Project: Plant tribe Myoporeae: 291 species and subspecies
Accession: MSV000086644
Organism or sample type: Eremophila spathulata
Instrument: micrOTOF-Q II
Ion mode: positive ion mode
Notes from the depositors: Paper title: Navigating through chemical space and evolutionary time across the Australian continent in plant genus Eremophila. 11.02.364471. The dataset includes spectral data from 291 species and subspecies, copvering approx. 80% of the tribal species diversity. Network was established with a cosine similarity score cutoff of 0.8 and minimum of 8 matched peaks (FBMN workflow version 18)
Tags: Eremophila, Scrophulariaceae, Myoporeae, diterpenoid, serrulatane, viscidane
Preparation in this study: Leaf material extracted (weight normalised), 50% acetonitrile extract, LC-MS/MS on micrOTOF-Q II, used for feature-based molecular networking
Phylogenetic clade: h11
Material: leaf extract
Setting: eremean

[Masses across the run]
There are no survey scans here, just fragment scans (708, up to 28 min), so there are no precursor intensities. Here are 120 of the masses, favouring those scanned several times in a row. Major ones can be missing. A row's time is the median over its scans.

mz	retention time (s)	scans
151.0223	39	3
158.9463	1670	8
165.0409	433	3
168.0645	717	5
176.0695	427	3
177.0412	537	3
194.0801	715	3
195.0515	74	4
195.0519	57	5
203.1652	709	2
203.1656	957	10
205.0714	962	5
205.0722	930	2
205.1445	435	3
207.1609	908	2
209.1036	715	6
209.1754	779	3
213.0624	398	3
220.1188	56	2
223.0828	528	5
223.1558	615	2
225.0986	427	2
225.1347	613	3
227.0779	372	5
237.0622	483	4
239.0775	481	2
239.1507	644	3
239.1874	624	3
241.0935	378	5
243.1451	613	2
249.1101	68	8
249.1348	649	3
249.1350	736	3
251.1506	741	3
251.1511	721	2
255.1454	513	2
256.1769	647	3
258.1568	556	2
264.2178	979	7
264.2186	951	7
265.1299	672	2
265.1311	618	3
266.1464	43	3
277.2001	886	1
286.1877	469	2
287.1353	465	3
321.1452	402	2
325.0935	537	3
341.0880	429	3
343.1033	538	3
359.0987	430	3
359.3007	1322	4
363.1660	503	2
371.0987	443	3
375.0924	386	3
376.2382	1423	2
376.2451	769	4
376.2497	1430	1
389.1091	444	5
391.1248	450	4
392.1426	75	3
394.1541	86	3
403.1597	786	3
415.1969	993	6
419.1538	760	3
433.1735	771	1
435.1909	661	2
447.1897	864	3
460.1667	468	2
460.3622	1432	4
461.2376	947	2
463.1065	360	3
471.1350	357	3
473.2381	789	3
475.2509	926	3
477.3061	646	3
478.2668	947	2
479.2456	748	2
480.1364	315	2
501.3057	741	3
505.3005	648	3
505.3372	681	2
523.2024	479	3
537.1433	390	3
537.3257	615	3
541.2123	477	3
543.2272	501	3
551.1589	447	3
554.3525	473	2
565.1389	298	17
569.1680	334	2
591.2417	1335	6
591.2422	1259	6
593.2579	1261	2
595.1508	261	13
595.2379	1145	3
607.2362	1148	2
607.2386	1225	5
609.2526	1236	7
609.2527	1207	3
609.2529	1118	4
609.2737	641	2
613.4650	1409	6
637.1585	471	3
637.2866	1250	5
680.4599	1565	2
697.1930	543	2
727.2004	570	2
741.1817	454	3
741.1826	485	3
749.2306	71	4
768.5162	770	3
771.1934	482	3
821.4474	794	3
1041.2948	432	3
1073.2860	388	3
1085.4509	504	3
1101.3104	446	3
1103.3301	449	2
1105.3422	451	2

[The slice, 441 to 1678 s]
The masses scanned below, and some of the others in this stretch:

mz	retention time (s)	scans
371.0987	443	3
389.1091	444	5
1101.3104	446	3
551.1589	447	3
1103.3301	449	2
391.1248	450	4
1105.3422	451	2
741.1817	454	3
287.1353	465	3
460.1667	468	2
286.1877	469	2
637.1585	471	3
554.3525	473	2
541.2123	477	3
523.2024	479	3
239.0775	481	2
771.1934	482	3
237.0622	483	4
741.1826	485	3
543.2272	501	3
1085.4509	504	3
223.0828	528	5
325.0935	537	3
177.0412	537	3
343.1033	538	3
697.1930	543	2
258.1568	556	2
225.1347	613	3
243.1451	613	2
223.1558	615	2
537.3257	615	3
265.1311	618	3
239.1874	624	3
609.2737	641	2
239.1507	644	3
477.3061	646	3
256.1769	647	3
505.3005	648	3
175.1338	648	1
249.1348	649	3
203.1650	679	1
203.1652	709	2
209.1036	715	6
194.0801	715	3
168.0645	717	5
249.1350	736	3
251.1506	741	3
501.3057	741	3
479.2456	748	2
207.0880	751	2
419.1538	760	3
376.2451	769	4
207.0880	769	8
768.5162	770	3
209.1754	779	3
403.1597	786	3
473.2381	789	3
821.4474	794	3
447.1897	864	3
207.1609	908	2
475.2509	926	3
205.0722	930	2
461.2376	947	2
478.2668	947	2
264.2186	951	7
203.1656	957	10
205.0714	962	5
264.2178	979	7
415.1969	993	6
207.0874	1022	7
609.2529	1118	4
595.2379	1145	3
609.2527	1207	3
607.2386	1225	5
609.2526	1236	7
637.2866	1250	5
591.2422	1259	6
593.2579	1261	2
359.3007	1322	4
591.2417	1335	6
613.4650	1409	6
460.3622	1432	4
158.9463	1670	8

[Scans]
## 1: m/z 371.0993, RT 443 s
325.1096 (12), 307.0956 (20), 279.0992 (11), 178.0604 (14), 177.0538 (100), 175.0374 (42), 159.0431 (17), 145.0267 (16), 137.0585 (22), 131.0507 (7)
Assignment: Ion formula probably C16H19O10+. This scan alone may not settle the call.
Fragment ions: 131.0507 C9H7O+ | 137.0585 C8H9O2+ | 145.0267 C9H5O2+ | 159.0431 C10H7O2+ | 175.0374 C10H7O3+ | 177.0538 C10H9O3+

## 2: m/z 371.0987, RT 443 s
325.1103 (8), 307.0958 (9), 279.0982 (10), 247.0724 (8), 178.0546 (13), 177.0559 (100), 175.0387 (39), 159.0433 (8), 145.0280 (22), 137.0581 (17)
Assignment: Ion formula probably C16H19O10+. This scan alone may not settle the call.
Fragment ions: 137.0581 C8H9O2+ | 145.0280 C9H5O2+ | 159.0433 C10H7O2+ | 175.0387 C10H7O3+ | 177.0559 C10H9O3+

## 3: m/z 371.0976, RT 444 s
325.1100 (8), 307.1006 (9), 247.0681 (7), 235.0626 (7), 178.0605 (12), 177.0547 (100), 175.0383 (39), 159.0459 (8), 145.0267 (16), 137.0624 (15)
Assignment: Ion formula probably C16H19O10+. This scan alone may not settle the call.
Fragment ions: 145.0267 C9H5O2+ | 175.0383 C10H7O3+ | 177.0547 C10H9O3+ | 235.0626 C12H11O5+

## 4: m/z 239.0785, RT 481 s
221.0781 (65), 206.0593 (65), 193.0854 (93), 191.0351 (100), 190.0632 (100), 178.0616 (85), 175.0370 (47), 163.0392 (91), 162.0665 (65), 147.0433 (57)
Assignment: Reads as calcium adduct ion (CaC8H18NO3Na+).

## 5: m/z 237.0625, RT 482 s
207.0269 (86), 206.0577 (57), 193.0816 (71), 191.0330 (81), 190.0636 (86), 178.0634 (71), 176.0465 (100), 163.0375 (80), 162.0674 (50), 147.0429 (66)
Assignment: Reads as calcium adduct ion (CaC7H17O6+).

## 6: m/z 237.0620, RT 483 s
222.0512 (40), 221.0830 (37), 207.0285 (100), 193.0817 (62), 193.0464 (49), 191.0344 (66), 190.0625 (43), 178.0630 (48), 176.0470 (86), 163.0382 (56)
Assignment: Reads as calcium adduct ion (CaC7H17O6+).

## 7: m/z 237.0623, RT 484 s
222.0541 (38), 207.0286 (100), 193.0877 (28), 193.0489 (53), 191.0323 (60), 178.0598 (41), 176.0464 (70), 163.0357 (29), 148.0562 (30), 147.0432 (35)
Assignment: Reads as calcium adduct ion (CaC7H17O6+).

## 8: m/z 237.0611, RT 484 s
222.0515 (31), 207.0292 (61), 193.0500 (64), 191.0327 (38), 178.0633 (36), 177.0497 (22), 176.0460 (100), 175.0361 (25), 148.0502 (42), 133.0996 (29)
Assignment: Reads as calcium adduct ion (CaC7H17O6+).

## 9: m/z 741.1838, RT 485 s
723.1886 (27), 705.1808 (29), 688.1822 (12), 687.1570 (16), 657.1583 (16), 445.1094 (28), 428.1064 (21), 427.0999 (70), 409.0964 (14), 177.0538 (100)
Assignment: Ion formula probably C32H37O20+.
Fragment ions: 177.0538 C10H9O3+ | 409.0964 C15H21O13+ | 427.0999 C22H19O9+ | 445.1094 C22H21O10+ | 657.1583 C28H33O18+ (C4H4O2 lost) | 687.1570 C32H31O17+ (3 H2O lost)

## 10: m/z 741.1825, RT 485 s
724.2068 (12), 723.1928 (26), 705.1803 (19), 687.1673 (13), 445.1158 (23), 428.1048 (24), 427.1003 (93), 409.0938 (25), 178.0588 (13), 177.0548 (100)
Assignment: Ion formula probably C32H37O20+.
Fragment ions: 177.0548 C10H9O3+ | 427.1003 C22H19O9+

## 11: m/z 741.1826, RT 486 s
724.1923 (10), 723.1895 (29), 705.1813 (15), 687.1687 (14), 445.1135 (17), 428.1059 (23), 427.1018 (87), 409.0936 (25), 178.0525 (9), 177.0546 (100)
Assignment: Ion formula probably C32H37O20+.
Fragment ions: 177.0546 C10H9O3+ | 427.1018 C22H19O9+ | 687.1687 C29H35O19+ (C3H2O lost)

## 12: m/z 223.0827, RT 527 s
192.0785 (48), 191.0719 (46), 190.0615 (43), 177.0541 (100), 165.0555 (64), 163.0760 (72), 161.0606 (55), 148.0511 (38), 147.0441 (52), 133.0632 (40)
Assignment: Reads as calcium adduct ion (CaC7H19O5+).

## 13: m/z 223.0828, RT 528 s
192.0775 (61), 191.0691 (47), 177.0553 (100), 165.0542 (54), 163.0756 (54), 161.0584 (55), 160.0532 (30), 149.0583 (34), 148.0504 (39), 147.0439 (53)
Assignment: Reads as calcium adduct ion (CaC7H19O5+).

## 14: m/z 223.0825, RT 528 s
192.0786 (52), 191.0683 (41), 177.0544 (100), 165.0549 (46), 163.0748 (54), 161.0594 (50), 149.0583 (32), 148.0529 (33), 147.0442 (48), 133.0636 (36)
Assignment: Reads as calcium adduct ion (CaC7H19O5+).

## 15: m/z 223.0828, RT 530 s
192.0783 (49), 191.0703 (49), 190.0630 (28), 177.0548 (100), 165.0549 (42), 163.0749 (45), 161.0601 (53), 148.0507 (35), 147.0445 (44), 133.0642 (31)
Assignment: Reads as calcium adduct ion (CaC7H19O5+).

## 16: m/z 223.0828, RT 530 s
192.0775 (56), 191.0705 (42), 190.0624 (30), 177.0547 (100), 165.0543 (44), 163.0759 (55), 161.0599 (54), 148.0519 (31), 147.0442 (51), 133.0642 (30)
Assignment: Reads as calcium adduct ion (CaC7H19O5+).

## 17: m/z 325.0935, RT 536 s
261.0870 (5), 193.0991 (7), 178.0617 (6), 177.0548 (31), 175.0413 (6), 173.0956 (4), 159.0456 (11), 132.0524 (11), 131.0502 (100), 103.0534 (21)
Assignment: C15H17O8+; most likely C15H16O8 as [M+H]+. No structure assigned.
Fragment ions: 103.0534 C8H7+ | 131.0502 C9H7O+ | 159.0456 C10H7O2+ | 177.0548 C10H9O3+

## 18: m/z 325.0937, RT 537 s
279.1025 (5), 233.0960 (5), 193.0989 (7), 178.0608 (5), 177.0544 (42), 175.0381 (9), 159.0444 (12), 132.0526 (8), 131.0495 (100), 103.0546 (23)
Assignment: C15H17O8+; most likely C15H16O8 as [M+H]+. No structure assigned.
Fragment ions: 103.0546 C8H7+ | 131.0495 C9H7O+ | 159.0444 C10H7O2+ | 175.0381 C10H7O3+ | 177.0544 C10H9O3+

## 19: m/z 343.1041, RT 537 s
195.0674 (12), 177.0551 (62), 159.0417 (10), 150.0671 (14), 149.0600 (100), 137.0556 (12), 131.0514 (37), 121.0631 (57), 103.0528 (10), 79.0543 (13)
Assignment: Ion formula probably C15H19O9+.
Fragment ions: 79.0543 C6H7+ | 103.0528 C8H7+ | 121.0631 C8H9O+ | 149.0600 C9H9O2+ | 177.0551 C10H9O3+

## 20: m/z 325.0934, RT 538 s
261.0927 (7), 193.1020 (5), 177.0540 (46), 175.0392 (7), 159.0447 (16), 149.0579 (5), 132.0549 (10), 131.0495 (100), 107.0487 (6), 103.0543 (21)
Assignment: C15H17O8+; most likely C15H16O8 as [M+H]+. No structure assigned.
Fragment ions: 103.0543 C8H7+ | 107.0487 C7H7O+ | 131.0495 C9H7O+ | 149.0579 C9H9O2+ | 159.0447 C10H7O2+ | 175.0392 C10H7O3+ | 177.0540 C10H9O3+

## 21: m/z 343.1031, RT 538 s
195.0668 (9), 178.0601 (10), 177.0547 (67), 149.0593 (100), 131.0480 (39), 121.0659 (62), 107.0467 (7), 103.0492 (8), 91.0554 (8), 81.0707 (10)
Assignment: Ion formula probably C15H19O9+.
Fragment ions: 81.0707 C6H9+ | 91.0554 C7H7+ | 121.0659 C8H9O+ | 131.0480 C9H7O+ | 149.0593 C9H9O2+ | 177.0547 C10H9O3+ | 195.0668 C10H11O4+

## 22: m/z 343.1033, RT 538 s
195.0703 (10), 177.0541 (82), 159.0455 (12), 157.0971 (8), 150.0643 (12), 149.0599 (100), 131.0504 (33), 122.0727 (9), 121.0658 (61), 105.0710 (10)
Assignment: Ion formula probably C15H19O9+.
Fragment ions: 105.0710 C8H9+ | 121.0658 C8H9O+ | 131.0504 C9H7O+ | 149.0599 C9H9O2+ | 159.0455 C10H7O2+ | 177.0541 C10H9O3+

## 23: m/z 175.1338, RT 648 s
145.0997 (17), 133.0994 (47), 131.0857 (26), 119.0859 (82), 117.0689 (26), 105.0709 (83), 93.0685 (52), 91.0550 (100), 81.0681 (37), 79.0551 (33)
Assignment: Ion formula probably C9H19O3+.
Fragment ions: 79.0551 C6H7+ | 81.0681 C6H9+ | 91.0550 C7H7+ | 93.0685 C7H9+ | 105.0709 C8H9+

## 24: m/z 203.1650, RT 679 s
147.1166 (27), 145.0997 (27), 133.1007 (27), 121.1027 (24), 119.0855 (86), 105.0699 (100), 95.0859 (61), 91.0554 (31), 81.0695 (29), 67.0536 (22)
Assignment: Composition C11H23O3+; not identified further.
Fragment ions: 67.0536 C5H7+ | 81.0695 C6H9+ | 91.0554 C7H7+ | 95.0859 C7H11+ | 105.0699 C8H9+ | 119.0855 C9H11+ | 121.1027 C9H13+ | 133.1007 C10H13+

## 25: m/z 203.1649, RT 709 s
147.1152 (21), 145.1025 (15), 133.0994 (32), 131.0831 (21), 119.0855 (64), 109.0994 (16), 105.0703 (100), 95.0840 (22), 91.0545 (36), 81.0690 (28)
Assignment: Composition C11H23O3+; not identified further.
Fragment ions: 81.0690 C6H9+ | 91.0545 C7H7+ | 95.0840 C7H11+ | 105.0703 C8H9+ | 109.0994 C8H13+ | 119.0855 C9H11+ | 133.0994 C10H13+

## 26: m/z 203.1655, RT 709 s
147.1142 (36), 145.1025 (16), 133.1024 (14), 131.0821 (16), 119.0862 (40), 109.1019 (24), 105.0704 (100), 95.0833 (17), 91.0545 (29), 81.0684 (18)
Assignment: Composition C11H23O3+; not identified further. This scan alone may not settle the call.
Fragment ions: 81.0684 C6H9+ | 91.0545 C7H7+ | 105.0704 C8H9+ | 109.1019 C8H13+ | 119.0862 C9H11+ | 133.1024 C10H13+

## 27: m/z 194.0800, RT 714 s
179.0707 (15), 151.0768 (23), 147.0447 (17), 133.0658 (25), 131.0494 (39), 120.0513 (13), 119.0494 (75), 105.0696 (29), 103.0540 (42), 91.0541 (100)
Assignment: Composition C10H12NO3+; not identified further.
Fragment ions: 91.0541 C7H7+ | 103.0540 C8H7+ (C2H5NO3 lost) | 105.0696 C8H9+ (C2H3NO3 lost) | 119.0494 C8H7O+ (C2H5NO2 lost) | 131.0494 C9H7O+ (CH5NO2 lost) | 133.0658 C9H9O+ (CH3NO2 lost) | 147.0447 C9H7O2+ (CH5NO lost) | 151.0768 C9H11O2+ (HNCO lost)

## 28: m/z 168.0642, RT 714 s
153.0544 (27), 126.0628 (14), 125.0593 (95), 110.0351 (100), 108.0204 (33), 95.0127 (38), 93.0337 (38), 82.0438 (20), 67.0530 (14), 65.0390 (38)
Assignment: Ion formula probably C8H10NO3+.
Fragment ions: 65.0390 C5H5+ | 67.0530 C5H7+ | 93.0337 C6H5O+ (C2H5NO2 lost) | 95.0127 C5H3O2+ (C3H7NO lost) | 125.0593 C7H9O2+ (HNCO lost)

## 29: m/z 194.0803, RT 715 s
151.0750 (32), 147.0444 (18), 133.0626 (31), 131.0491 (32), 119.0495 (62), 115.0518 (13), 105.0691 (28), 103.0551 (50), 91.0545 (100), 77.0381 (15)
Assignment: Composition C10H12NO3+; not identified further.
Fragment ions: 77.0381 C6H5+ | 91.0545 C7H7+ | 103.0551 C8H7+ (C2H5NO3 lost) | 105.0691 C8H9+ (C2H3NO3 lost) | 119.0495 C8H7O+ (C2H5NO2 lost) | 131.0491 C9H7O+ (CH5NO2 lost) | 147.0444 C9H7O2+ (CH5NO lost) | 151.0750 C9H11O2+ (HNCO lost)

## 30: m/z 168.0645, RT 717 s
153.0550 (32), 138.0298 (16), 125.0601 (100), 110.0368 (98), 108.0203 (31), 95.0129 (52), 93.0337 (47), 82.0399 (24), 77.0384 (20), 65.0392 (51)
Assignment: Ion formula probably C8H10NO3+.
Fragment ions: 65.0392 C5H5+ | 77.0384 C6H5+ (C2H5NO3 lost) | 93.0337 C6H5O+ (C2H5NO2 lost) | 95.0129 C5H3O2+ (C3H7NO lost) | 125.0601 C7H9O2+ (HNCO lost)

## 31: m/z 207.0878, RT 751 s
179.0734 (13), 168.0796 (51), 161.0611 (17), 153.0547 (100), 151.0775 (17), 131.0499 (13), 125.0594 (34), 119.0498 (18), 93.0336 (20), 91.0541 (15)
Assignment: Reads as calcium adduct ion (CaC8H18NONa+).

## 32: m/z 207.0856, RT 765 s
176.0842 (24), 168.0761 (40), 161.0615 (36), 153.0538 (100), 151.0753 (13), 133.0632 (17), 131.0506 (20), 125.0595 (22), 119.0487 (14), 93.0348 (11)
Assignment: Reads as calcium adduct ion (CaC8H18NONa+).

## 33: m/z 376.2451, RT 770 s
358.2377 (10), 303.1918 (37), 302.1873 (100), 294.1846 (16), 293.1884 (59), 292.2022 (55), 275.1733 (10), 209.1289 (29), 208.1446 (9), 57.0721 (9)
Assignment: Ion formula probably C22H34NO4+. This scan alone may not settle the call.
Fragment ions: 293.1884 C21H25O+ | 294.1846 C20H24NO+ | 358.2377 C22H32NO3+ (H2O lost)

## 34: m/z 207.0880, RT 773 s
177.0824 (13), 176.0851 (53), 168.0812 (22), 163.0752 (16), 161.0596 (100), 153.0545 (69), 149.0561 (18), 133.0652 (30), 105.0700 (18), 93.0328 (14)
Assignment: Reads as calcium adduct ion (CaC8H18NONa+).

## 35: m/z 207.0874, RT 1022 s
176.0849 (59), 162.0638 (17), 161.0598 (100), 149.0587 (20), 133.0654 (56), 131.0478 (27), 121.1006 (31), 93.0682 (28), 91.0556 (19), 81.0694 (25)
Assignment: Reads as calcium adduct ion (CaC7H19O4+).

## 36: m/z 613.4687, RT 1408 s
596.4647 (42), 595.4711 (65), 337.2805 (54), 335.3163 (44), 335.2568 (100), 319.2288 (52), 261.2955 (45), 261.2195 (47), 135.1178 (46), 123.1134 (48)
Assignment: Ion formula probably C35H65O8+. This scan alone may not settle the call.

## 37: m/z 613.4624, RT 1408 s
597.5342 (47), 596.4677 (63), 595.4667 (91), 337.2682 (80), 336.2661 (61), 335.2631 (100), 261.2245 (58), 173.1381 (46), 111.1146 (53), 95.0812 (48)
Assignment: Ion formula probably C35H65O8+. This scan alone may not settle the call.

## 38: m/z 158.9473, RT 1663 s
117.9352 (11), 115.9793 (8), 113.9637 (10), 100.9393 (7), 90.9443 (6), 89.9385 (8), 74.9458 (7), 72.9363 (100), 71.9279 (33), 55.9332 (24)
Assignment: Likely inorganic or metal-containing ion.

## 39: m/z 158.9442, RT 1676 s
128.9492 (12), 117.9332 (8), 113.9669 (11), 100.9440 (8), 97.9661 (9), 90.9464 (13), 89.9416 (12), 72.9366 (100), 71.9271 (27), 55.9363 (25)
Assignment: Likely inorganic or metal-containing ion.

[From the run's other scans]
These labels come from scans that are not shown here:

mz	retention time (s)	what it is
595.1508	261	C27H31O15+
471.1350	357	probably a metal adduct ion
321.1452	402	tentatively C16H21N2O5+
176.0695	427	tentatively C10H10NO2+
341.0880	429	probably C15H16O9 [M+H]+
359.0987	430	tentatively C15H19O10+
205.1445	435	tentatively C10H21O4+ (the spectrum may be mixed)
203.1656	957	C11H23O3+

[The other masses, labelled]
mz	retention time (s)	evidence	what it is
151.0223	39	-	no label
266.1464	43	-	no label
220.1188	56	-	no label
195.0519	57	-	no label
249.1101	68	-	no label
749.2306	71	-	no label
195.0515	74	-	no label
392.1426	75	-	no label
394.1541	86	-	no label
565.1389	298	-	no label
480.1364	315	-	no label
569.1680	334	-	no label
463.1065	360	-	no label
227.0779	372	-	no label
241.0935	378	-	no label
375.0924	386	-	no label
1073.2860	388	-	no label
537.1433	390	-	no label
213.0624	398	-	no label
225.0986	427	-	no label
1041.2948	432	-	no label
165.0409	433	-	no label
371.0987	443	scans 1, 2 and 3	tentatively C16H19O10+
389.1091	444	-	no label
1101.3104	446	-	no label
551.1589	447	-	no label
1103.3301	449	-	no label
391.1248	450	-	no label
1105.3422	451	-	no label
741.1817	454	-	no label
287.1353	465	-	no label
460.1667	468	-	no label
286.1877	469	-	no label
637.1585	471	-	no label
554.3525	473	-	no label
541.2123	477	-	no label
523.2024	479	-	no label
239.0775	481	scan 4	probably a calcium adduct ion
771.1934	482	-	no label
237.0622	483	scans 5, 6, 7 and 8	probably a calcium adduct ion
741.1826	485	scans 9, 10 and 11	tentatively C32H37O20+
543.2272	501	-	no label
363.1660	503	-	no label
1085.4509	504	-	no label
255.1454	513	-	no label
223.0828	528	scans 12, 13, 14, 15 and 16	probably a calcium adduct ion
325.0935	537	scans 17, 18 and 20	probably C15H16O8 [M+H]+
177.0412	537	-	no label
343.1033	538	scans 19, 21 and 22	tentatively C15H19O9+
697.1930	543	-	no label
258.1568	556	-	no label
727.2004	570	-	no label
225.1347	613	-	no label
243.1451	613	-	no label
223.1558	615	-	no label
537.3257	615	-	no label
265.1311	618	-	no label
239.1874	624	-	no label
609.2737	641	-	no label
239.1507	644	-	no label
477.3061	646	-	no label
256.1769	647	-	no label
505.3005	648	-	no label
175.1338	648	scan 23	tentatively C9H19O3+
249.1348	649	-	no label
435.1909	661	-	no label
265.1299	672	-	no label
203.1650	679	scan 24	C11H23O3+
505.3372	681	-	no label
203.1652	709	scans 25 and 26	C11H23O3+
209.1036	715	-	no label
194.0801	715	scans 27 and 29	C10H12NO3+
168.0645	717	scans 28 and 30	tentatively C8H10NO3+
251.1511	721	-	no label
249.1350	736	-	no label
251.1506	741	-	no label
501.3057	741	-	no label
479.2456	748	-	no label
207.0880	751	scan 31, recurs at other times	probably a calcium adduct ion (perhaps background, or a peak's tail)
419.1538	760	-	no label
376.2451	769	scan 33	tentatively C22H34NO4+
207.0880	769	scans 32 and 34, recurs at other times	probably a calcium adduct ion (perhaps background, or a peak's tail)
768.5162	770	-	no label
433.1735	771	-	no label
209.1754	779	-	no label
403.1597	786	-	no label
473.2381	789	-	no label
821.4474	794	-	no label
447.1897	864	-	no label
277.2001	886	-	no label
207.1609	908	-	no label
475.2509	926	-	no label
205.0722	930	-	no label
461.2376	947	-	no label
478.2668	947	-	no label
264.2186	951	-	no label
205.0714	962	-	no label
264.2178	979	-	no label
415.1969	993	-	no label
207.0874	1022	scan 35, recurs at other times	probably a calcium adduct ion (perhaps background, or a peak's tail)
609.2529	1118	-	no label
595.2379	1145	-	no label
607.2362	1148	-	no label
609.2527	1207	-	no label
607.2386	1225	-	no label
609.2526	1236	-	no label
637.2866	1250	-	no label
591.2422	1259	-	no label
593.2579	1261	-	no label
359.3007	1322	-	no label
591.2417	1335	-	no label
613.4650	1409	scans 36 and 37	tentatively C35H65O8+
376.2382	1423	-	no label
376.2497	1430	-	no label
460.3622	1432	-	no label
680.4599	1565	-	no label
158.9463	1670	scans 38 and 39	probably an inorganic or metal-containing ion